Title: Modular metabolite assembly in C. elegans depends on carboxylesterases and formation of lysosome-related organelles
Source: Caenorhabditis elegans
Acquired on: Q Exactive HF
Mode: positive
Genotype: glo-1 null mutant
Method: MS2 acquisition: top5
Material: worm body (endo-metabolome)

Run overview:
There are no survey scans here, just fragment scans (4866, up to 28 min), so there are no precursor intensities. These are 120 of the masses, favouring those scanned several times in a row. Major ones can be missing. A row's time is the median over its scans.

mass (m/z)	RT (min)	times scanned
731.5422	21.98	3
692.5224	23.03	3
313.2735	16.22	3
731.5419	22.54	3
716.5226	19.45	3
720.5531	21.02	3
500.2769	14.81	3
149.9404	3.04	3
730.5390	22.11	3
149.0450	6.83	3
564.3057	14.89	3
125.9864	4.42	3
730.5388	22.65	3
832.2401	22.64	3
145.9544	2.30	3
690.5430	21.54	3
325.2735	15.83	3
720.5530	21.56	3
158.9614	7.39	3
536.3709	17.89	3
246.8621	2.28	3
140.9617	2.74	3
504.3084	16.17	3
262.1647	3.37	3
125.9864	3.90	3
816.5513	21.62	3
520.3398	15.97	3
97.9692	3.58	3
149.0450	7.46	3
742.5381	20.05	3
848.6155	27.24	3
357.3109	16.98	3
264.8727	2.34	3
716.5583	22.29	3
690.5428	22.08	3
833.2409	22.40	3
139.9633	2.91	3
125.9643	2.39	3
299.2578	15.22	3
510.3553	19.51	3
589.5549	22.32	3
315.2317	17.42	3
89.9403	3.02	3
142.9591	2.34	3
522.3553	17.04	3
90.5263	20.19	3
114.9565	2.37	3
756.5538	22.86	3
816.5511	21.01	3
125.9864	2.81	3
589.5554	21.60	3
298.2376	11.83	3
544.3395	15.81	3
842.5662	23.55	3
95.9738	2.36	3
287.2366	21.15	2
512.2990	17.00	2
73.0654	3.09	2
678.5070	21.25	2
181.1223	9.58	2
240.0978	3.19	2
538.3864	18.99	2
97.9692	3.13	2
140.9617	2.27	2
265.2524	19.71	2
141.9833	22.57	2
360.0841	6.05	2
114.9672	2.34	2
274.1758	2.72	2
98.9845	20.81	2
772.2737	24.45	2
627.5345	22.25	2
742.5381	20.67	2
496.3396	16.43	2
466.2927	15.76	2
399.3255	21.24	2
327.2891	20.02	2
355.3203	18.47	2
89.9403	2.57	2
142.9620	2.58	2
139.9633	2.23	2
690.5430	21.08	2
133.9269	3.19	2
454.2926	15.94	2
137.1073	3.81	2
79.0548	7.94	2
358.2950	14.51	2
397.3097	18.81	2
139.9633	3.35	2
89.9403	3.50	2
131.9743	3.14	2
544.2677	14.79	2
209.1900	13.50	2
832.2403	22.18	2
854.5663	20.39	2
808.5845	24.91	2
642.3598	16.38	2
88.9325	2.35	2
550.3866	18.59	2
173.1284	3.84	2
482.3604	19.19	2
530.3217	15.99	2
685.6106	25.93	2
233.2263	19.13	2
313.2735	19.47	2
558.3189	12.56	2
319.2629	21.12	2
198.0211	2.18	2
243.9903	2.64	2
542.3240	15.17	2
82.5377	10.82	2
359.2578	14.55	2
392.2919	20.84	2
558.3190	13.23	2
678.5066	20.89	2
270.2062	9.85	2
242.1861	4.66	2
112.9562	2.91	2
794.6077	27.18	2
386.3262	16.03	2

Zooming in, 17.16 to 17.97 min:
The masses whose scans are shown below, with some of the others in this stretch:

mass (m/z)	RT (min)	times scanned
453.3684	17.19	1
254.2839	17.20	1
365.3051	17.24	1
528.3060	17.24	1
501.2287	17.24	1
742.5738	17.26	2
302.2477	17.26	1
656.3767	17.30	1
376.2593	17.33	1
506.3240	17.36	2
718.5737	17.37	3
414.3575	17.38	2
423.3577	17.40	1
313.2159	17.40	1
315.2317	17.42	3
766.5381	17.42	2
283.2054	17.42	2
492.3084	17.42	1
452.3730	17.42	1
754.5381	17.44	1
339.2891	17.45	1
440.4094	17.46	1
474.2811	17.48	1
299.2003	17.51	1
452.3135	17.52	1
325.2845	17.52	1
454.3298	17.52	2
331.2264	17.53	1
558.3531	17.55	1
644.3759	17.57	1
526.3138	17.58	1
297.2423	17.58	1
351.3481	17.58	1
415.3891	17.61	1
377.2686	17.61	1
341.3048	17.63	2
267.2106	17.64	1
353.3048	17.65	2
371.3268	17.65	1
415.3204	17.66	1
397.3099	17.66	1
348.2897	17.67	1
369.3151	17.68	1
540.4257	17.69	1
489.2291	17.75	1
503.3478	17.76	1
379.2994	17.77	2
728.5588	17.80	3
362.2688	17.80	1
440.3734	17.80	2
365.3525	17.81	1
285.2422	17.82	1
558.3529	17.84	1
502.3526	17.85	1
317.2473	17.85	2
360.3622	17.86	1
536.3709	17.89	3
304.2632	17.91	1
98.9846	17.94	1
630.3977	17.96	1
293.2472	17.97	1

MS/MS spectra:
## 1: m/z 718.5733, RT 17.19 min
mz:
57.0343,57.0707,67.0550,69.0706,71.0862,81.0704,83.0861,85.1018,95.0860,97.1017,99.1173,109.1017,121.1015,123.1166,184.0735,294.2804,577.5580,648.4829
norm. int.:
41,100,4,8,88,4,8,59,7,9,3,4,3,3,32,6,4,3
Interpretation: Ion C40H81NO7P+, likely [M+H]+ of C40H80NO7P; structure open. Class: Glycerophospholipids.
Annotated peaks: 57.0343 = C3H5O+; 57.0707 = C4H9+; 67.0550 = C5H7+; 69.0706 = C5H9+; 71.0862 = C5H11+; 81.0704 = C6H9+; 83.0861 = C6H11+; 85.1018 = C6H13+; 95.0860 = C7H11+; 97.1017 = C7H13+; 109.1017 = C8H13+; 184.0735 = C5H15NO4P+; 294.2804 = C19H36NO+

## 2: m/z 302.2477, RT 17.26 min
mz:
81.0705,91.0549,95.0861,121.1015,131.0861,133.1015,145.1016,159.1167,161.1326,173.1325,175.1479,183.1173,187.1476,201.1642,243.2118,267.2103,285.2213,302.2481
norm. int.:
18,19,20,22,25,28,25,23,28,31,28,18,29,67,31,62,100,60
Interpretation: Composition C20H32NO+; not identified further.
Annotated peaks: 81.0705 = C6H9+; 91.0549 = C7H7+; 95.0861 = C7H11+; 121.1015 = C9H13+; 131.0861 = C10H11+; 133.1015 = C10H13+; 145.1016 = C11H13+; 159.1167 = C12H15+; 161.1326 = C12H17+; 173.1325 = C13H17+; 201.1642 = C15H21+; 243.2118 = C18H27+ (C2H5NO lost); 302.2481 = C20H32NO+ (precursor)

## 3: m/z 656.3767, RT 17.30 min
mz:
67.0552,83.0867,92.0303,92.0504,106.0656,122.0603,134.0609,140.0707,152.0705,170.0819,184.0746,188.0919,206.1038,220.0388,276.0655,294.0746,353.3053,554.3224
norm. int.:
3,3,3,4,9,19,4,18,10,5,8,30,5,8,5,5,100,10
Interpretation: Low-mass fragments fit 140.0707 C7H10NO2+, 122.0603 C7H8NO+, 106.0656 C7H8N+.

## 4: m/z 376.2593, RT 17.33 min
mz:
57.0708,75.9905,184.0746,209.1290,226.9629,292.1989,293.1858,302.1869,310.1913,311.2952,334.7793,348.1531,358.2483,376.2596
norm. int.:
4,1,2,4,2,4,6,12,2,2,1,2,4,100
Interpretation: [M+H]+ of C21H33N3O3; a weak lead is CC(C)(C)C(=O)Nc1cc(NC(=O)C(C)(C)C)cc(NC(=O)C(C)(C)C)c1 or something close to it.

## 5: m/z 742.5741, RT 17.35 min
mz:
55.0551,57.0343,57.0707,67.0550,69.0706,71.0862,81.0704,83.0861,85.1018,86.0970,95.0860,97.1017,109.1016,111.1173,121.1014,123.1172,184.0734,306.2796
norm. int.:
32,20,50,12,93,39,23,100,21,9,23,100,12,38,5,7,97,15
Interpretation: ether phosphatidylcholine; PC O-34:3; C42H80NO7P; [M+H]+.
Annotated peaks: 55.0551 = C4H7+; 57.0343 = C3H5O+; 57.0707 = C4H9+; 67.0550 = C5H7+; 69.0706 = C5H9+; 71.0862 = C5H11+; 81.0704 = C6H9+; 83.0861 = C6H11+; 85.1018 = C6H13+; 86.0970 = C5H12N+; 95.0860 = C7H11+; 97.1017 = C7H13+; 109.1016 = C8H13+; 111.1173 = C8H15+; 121.1014 = C9H13+; 123.1172 = C9H15+; 184.0734 = C5H15NO4P+; 306.2796 = C20H36NO+

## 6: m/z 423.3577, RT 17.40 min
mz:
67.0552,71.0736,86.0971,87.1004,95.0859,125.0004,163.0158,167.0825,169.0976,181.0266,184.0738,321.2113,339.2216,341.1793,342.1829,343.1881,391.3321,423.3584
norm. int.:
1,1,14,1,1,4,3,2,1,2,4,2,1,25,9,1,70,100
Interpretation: Best ion formula, uncertain: C25H47N2O3+.

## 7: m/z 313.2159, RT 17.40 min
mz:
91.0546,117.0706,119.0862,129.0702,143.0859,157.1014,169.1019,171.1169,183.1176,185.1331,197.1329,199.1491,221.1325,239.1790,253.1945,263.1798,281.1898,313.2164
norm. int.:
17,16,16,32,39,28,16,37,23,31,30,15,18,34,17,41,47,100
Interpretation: Composition C21H29O2+; not identified further.
Annotated peaks: 91.0546 = C7H7+; 117.0706 = C9H9+; 119.0862 = C9H11+; 129.0702 = C10H9+; 143.0859 = C11H11+; 157.1014 = C12H13+; 169.1019 = C13H13+; 171.1169 = C13H15+; 183.1176 = C14H15+; 185.1331 = C14H17+; 197.1329 = C15H17+; 199.1491 = C15H19+; 263.1798 = C20H23+; 313.2164 = C21H29O2+ (precursor)

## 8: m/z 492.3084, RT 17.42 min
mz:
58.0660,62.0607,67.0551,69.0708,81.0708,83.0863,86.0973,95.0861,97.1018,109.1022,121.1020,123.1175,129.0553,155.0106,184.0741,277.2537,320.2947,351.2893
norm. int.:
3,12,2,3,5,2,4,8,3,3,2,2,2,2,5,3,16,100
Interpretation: Fragments are those of a lysophosphatidylethanolamine. Mass fits LPE 19:2, C24H46NO7P, as [M+H]+.
Annotated peaks: 62.0607 = C2H8NO+; 81.0708 = C6H9+; 95.0861 = C7H11+

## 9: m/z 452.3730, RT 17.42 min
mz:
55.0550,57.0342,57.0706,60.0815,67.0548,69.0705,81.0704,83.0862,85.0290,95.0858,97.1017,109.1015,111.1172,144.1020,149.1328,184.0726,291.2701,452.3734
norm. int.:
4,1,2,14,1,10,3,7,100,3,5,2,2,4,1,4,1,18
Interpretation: Composition C27H50NO4+; not identified further. Class: Fatty Acyls.
Annotated peaks: 60.0815 = C3H10N+; 69.0705 = C5H9+; 83.0862 = C6H11+; 85.0290 = C4H5O2+; 97.1017 = C7H13+; 452.3734 = C27H50NO4+ (precursor)

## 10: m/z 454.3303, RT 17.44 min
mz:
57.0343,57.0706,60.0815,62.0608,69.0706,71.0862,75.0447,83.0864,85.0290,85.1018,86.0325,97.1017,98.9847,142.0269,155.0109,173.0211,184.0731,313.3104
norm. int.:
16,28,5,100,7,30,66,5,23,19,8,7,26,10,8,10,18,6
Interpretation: Composition C22H49NO6P+; not identified further. Class: Glycerophospholipids.
Annotated peaks: 57.0343 = C3H5O+; 57.0706 = C4H9+; 60.0815 = C3H10N+; 62.0608 = C2H8NO+; 69.0706 = C5H9+; 71.0862 = C5H11+; 75.0447 = C3H7O2+; 83.0864 = C6H11+; 85.0290 = C4H5O2+; 85.1018 = C6H13+; 97.1017 = C7H13+; 98.9847 = H4O4P+; 142.0269 = C2H9NO4P+; 155.0109 = C3H8O5P+; 173.0211 = C3H10O6P+; 184.0731 = C5H15NO4P+; 313.3104 = C20H41O2+

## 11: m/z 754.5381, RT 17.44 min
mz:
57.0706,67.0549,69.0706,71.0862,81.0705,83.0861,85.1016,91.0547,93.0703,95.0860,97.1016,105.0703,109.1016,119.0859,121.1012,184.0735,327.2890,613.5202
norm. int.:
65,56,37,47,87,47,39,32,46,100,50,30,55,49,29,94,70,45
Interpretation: Composition C42H77NO8P+; not identified further. Class: Glycerophospholipids.
Annotated peaks: 57.0706 = C4H9+; 67.0549 = C5H7+; 69.0706 = C5H9+; 71.0862 = C5H11+; 81.0705 = C6H9+; 83.0861 = C6H11+; 85.1016 = C6H13+; 91.0547 = C7H7+; 93.0703 = C7H9+; 95.0860 = C7H11+; 97.1016 = C7H13+; 105.0703 = C8H9+; 109.1016 = C8H13+; 119.0859 = C9H11+; 121.1012 = C9H13+; 184.0735 = C5H15NO4P+; 613.5202 = C40H69O4+

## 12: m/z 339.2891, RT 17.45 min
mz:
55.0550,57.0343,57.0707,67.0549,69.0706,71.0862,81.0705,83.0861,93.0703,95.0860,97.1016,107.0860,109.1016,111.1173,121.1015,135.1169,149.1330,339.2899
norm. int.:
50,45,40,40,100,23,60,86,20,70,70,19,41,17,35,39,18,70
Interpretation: Ion C21H39O3+, likely [M+H-H2O]+ of C21H40O4; structure open. Class: Glycerolipids.
Annotated peaks: 55.0550 = C4H7+; 57.0343 = C3H5O+; 57.0707 = C4H9+; 67.0549 = C5H7+; 69.0706 = C5H9+; 71.0862 = C5H11+; 81.0705 = C6H9+; 83.0861 = C6H11+; 93.0703 = C7H9+; 95.0860 = C7H11+; 97.1016 = C7H13+; 107.0860 = C8H11+; 109.1016 = C8H13+; 111.1173 = C8H15+; 121.1015 = C9H13+; 135.1169 = C10H15+; 149.1330 = C11H17+; 339.2899 = C21H39O3+ (precursor)

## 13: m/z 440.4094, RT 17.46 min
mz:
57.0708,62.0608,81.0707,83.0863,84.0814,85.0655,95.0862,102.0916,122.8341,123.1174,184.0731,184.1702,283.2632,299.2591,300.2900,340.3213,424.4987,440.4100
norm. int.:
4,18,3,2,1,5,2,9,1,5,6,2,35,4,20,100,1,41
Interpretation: Ion C27H54NO3+, likely [M+H]+ of C27H53NO3; structure open. Class: Fatty Acyls.
Annotated peaks: 57.0708 = C4H9+; 62.0608 = C2H8NO+; 85.0655 = C5H9O+; 102.0916 = C5H12NO+; 123.1174 = C9H15+; 300.2900 = C18H38NO2+; 340.3213 = C21H42NO2+; 440.4100 = C27H54NO3+ (precursor)
Candidates for C27H53NO3 [M+H]+, with the chance of each: CCCCCCCCCCCCCCCC(=O)OCCN1C(C)(C)CC(O)CC1(C)C (in silico) 0.20; not listed 0.80

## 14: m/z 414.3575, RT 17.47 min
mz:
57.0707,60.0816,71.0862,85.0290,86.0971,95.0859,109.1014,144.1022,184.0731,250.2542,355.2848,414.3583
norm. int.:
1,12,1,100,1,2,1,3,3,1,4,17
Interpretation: CAR 17:0, C24H47NO4, [M+H]+; acylcarnitine by its class-specific fragments.
Annotated peaks: 60.0816 = C3H10N+; 85.0290 = C4H5O2+; 355.2848 = C21H39O4+ (C3H9N lost); 414.3583 = C24H48NO4+ (precursor)

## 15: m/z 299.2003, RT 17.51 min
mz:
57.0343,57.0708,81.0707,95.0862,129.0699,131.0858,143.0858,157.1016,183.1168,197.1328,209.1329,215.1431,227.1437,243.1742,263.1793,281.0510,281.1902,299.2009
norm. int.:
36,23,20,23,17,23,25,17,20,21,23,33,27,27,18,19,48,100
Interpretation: Composition C20H27O2+; not identified further.
Annotated peaks: 57.0343 = C3H5O+; 57.0708 = C4H9+; 81.0707 = C6H9+; 95.0862 = C7H11+; 129.0699 = C10H9+; 131.0858 = C10H11+; 143.0858 = C11H11+; 157.1016 = C12H13+; 183.1168 = C14H15+; 197.1328 = C15H17+; 209.1329 = C16H17+ (C4H10O2 lost); 215.1431 = C15H19O+ (C5H8O lost); 227.1437 = C16H19O+ (C4H8O lost); 281.1902 = C20H25O+ (H2O lost); 299.2009 = C20H27O2+ (precursor)

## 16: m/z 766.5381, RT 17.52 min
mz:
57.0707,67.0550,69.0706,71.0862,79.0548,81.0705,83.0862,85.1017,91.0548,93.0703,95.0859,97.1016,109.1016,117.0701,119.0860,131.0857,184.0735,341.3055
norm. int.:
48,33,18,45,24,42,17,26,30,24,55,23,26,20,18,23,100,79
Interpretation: Composition C43H77NO8P+; not identified further. Class: Glycerophospholipids.
Annotated peaks: 57.0707 = C4H9+; 67.0550 = C5H7+; 69.0706 = C5H9+; 71.0862 = C5H11+; 79.0548 = C6H7+; 81.0705 = C6H9+; 83.0862 = C6H11+; 85.1017 = C6H13+; 91.0548 = C7H7+; 93.0703 = C7H9+; 95.0859 = C7H11+; 97.1016 = C7H13+; 109.1016 = C8H13+; 117.0701 = C9H9+; 119.0860 = C9H11+; 131.0857 = C10H11+; 184.0735 = C5H15NO4P+; 341.3055 = C21H41O3+

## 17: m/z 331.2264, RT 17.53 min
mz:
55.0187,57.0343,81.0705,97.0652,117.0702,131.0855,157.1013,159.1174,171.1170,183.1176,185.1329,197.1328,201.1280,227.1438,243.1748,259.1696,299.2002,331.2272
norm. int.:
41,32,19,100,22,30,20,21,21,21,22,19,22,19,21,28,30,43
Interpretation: Composition C21H31O3+; not identified further.
Annotated peaks: 55.0187 = C3H3O+; 57.0343 = C3H5O+; 81.0705 = C6H9+; 97.0652 = C6H9O+; 117.0702 = C9H9+; 131.0855 = C10H11+; 157.1013 = C12H13+; 159.1174 = C12H15+; 171.1170 = C13H15+; 183.1176 = C14H15+; 185.1329 = C14H17+; 197.1328 = C15H17+; 201.1280 = C14H17O+; 227.1438 = C16H19O+; 243.1748 = C17H23O+ (C4H8O2 lost); 259.1696 = C17H23O2+ (C4H8O lost); 331.2272 = C21H31O3+ (precursor)

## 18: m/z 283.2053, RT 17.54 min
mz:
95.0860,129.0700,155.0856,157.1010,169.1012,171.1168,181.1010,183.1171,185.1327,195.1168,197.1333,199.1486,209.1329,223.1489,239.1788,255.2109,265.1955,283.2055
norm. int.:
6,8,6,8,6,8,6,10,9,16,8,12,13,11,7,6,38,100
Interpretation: Composition C20H27O+; not identified further.
Annotated peaks: 95.0860 = C7H11+; 129.0700 = C10H9+; 155.0856 = C12H11+; 157.1010 = C12H13+; 169.1012 = C13H13+; 171.1168 = C13H15+; 181.1010 = C14H13+; 183.1171 = C14H15+; 185.1327 = C14H17+ (C6H10O lost); 195.1168 = C15H15+ (C5H12O lost); 197.1333 = C15H17+ (C5H10O lost); 199.1486 = C15H19+ (C5H8O lost); 209.1329 = C16H17+ (C4H10O lost); 223.1489 = C17H19+ (C3H8O lost); 255.2109 = C19H27+ (CO lost); 265.1955 = C20H25+ (H2O lost); 283.2055 = C20H27O+ (precursor)

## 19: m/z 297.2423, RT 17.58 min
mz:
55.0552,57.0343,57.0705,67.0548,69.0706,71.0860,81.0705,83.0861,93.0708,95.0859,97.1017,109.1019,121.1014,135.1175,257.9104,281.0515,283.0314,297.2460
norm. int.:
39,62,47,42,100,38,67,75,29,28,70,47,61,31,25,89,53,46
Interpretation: Low-mass fragments fit 135.1175 C10H15+, 121.1014 C9H13+, 109.1019 C8H13+, 97.1017 C7H13+, 95.0859 C7H11+, 93.0708 C7H9+, 83.0861 C6H11+, 81.0705 C6H9+, 71.0860 C5H11+, 69.0706 C5H9+, 67.0548 C5H7+, 57.0705 C4H9+.

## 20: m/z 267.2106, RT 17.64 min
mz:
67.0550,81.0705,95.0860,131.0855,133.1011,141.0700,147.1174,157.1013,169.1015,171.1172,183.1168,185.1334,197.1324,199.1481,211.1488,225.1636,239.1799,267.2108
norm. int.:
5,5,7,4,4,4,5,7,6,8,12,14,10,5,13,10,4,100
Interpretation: Composition C20H27+; not identified further.
Annotated peaks: 67.0550 = C5H7+; 81.0705 = C6H9+; 95.0860 = C7H11+; 131.0855 = C10H11+; 133.1011 = C10H13+; 141.0700 = C11H9+; 147.1174 = C11H15+; 157.1013 = C12H13+; 169.1015 = C13H13+ (C7H14 lost); 171.1172 = C13H15+ (C7H12 lost); 183.1168 = C14H15+ (C6H12 lost); 185.1334 = C14H17+ (C6H10 lost); 197.1324 = C15H17+ (C5H10 lost); 199.1481 = C15H19+ (C5H8 lost); 211.1488 = C16H19+ (C4H8 lost); 239.1799 = C18H23+ (C2H4 lost); 267.2108 = C20H27+ (precursor)

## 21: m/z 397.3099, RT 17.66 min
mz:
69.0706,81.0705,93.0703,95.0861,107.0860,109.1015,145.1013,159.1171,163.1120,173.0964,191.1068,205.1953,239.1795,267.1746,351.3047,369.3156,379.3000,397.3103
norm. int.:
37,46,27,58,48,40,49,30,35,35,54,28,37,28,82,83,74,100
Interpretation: Composition C27H41O2+; not identified further. Class: Steroids and steroid derivatives.
Annotated peaks: 69.0706 = C5H9+; 81.0705 = C6H9+; 93.0703 = C7H9+; 95.0861 = C7H11+; 107.0860 = C8H11+; 109.1015 = C8H13+; 145.1013 = C11H13+; 159.1171 = C12H15+; 163.1120 = C11H15O+; 173.0964 = C12H13O+; 191.1068 = C12H15O2+; 205.1953 = C15H25+; 239.1795 = C18H23+; 267.1746 = C19H23O+; 369.3156 = C26H41O+ (CO lost); 379.3000 = C27H39O+ (H2O lost); 397.3103 = C27H41O2+ (precursor)

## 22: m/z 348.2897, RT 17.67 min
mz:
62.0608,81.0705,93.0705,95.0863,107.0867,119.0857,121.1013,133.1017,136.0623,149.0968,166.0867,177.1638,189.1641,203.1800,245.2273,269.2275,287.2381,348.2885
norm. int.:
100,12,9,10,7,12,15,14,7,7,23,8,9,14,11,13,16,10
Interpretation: Lipid: NAE 20:4 (C22H37NO2, [M+H]+).
Annotated peaks: 62.0608 = C2H8NO+; 81.0705 = C6H9+; 93.0705 = C7H9+; 95.0863 = C7H11+; 107.0867 = C8H11+; 119.0857 = C9H11+; 121.1013 = C9H13+; 133.1017 = C10H13+; 149.0968 = C10H13O+; 166.0867 = C9H12NO2+; 177.1638 = C13H21+; 189.1641 = C14H21+; 203.1800 = C15H23+; 245.2273 = C18H29+; 269.2275 = C20H29+; 287.2381 = C20H31O+ (C2H7NO lost); 348.2885 = C22H38NO2+ (precursor)

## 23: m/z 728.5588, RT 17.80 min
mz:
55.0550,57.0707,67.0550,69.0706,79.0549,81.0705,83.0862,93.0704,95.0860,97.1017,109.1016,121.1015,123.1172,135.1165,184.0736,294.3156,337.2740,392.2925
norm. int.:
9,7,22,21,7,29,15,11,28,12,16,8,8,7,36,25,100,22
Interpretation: Composition C41H79NO7P+; not identified further. Class: Glycerophospholipids.
Annotated peaks: 55.0550 = C4H7+; 57.0707 = C4H9+; 67.0550 = C5H7+; 69.0706 = C5H9+; 79.0549 = C6H7+; 81.0705 = C6H9+; 83.0862 = C6H11+; 93.0704 = C7H9+; 95.0860 = C7H11+; 97.1017 = C7H13+; 109.1016 = C8H13+; 121.1015 = C9H13+; 123.1172 = C9H15+; 135.1165 = C10H15+; 184.0736 = C5H15NO4P+; 337.2740 = C21H37O3+; 392.2925 = C24H40O4+•

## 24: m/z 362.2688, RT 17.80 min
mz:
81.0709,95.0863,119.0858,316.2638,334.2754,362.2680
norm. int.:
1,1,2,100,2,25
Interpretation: Composition C22H36NO3+; not identified further.
Annotated peaks: 316.2638 = C21H34NO+ (CH2O2 lost); 362.2680 = C22H36NO3+ (precursor)
Candidates for C22H35NO3 [M+H]+, with the chance of each: CC(C(=O)O)C1CCC2C3CCC4N(C)C(=O)CCC4(C)C3CCC12C 0.21; CCN1C(=O)C(C)=C2CCC(C)=CCCC3(C)OC3CCC(C)CC21O 0.04; not listed 0.75

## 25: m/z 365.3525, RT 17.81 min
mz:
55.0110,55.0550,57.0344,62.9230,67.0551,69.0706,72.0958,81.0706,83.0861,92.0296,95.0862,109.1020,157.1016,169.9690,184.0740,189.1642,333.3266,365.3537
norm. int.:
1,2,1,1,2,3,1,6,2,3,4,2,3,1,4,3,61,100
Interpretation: Ion C23H45N2O+, likely [M+H]+ of C23H44N2O; structure open.

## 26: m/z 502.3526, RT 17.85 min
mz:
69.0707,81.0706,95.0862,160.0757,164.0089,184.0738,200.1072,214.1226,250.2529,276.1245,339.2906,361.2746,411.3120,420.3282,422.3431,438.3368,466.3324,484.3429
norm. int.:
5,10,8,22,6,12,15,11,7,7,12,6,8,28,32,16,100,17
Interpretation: Composition C30H48NO5+; not identified further.
Annotated peaks: 69.0707 = C5H9+; 81.0706 = C6H9+; 95.0862 = C7H11+; 160.0757 = C10H10NO+; 200.1072 = C13H14NO+; 214.1226 = C14H16NO+; 276.1245 = C15H18NO4+; 339.2906 = C21H39O3+; 361.2746 = C23H37O3+; 411.3120 = C24H43O5+ (C6H5N lost); 420.3282 = C29H42NO+; 422.3431 = C29H44NO+ (CH4O4 lost); 438.3368 = C26H46O5+•; 466.3324 = C30H44NO3+ (2 H2O lost); 484.3429 = C30H46NO4+ (H2O lost)

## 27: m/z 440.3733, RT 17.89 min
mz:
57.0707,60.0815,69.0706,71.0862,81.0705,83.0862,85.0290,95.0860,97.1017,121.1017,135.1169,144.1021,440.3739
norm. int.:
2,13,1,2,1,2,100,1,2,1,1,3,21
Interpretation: Level 3: CAR 19:1 | C26H49NO4 | [M+H]+.
Annotated peaks: 60.0815 = C3H10N+; 85.0290 = C4H5O2+; 440.3739 = C26H50NO4+ (precursor)

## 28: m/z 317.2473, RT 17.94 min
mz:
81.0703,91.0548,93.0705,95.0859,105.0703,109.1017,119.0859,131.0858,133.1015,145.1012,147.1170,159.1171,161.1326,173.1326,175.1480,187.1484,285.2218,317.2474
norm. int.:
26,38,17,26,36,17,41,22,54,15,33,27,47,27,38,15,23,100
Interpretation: Composition C21H33O2+; not identified further.
Annotated peaks: 81.0703 = C6H9+; 91.0548 = C7H7+; 93.0705 = C7H9+; 95.0859 = C7H11+; 105.0703 = C8H9+; 109.1017 = C8H13+; 119.0859 = C9H11+; 131.0858 = C10H11+; 133.1015 = C10H13+; 145.1012 = C11H13+; 147.1170 = C11H15+; 159.1171 = C12H15+; 161.1326 = C12H17+; 173.1326 = C13H17+; 175.1480 = C13H19+; 187.1484 = C14H19+; 285.2218 = C20H29O+ (CH4O lost); 317.2474 = C21H33O2+ (precursor)

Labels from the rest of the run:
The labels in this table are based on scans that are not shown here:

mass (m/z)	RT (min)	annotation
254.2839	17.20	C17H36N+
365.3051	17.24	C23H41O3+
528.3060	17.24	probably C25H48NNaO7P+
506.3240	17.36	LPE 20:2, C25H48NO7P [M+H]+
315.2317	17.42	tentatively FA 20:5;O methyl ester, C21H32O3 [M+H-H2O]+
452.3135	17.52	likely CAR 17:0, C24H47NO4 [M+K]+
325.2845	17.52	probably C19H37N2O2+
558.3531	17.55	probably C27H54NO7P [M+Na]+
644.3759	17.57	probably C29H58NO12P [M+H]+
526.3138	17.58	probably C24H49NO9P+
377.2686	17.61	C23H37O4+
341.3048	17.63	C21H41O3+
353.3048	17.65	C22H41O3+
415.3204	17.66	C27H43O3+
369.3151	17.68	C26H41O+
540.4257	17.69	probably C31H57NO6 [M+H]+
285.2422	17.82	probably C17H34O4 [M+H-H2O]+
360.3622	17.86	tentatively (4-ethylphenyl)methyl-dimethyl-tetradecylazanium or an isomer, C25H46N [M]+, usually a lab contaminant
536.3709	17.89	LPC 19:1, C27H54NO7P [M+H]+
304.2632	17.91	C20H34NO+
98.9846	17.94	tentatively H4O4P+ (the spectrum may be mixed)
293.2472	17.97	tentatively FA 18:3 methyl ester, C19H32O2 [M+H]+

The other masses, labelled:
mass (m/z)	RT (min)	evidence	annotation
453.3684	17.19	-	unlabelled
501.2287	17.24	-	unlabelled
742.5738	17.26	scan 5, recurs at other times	PC O-34:3, C42H80NO7P [M+H]+ (perhaps background, or a peak's tail)
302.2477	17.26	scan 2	C20H32NO+
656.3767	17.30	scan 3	unlabelled
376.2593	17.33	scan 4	tentatively CC(C)(C)C(=O)Nc1cc(NC(=O)C(C)(C)C)cc(NC(=O)C(C)(C)C)c1 or an isomer, C21H33N3O3 [M+H]+, usually a lab contaminant
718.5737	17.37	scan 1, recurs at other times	probably C40H80NO7P [M+H]+ (perhaps background, or a peak's tail)
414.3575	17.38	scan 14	CAR 17:0, C24H47NO4 [M+H]+
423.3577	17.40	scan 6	tentatively C25H47N2O3+
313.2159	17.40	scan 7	C21H29O2+
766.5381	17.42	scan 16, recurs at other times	C43H77NO8P+ (perhaps background, or a peak's tail)
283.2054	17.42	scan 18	C20H27O+
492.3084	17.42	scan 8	LPE 19:2, C24H46NO7P [M+H]+
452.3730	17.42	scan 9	C27H50NO4+
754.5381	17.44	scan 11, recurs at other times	C42H77NO8P+ (perhaps background, or a peak's tail)
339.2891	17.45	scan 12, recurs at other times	probably C21H40O4 [M+H-H2O]+ (perhaps background, or a peak's tail)
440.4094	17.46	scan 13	probably C27H53NO3 [M+H]+
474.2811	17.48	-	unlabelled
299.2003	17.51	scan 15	C20H27O2+
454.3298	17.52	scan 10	C22H49NO6P+
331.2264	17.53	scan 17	C21H31O3+
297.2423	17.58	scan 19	unlabelled
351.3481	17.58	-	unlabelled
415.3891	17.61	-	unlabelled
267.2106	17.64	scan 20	C20H27+
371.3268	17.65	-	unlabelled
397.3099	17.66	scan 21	C27H41O2+
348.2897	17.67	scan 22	NAE 20:4, C22H37NO2 [M+H]+
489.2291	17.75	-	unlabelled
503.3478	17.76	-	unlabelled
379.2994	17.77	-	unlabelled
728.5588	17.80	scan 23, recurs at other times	C41H79NO7P+ (perhaps background, or a peak's tail)
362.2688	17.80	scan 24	C22H36NO3+
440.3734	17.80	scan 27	CAR 19:1, C26H49NO4 [M+H]+
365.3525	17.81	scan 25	probably C23H44N2O [M+H]+
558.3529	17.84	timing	probably [M+Na]+ of the molecule that gives 536.3709 (LPC 19:1)
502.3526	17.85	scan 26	C30H48NO5+
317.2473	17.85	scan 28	C21H33O2+
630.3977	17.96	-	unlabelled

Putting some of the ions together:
- At 17.89 min, 2 masses probably come from one molecule, LPC 19:1 (C27H54NO7P): 536.3709 [M+H]+ and 558.3529 [M+Na]+.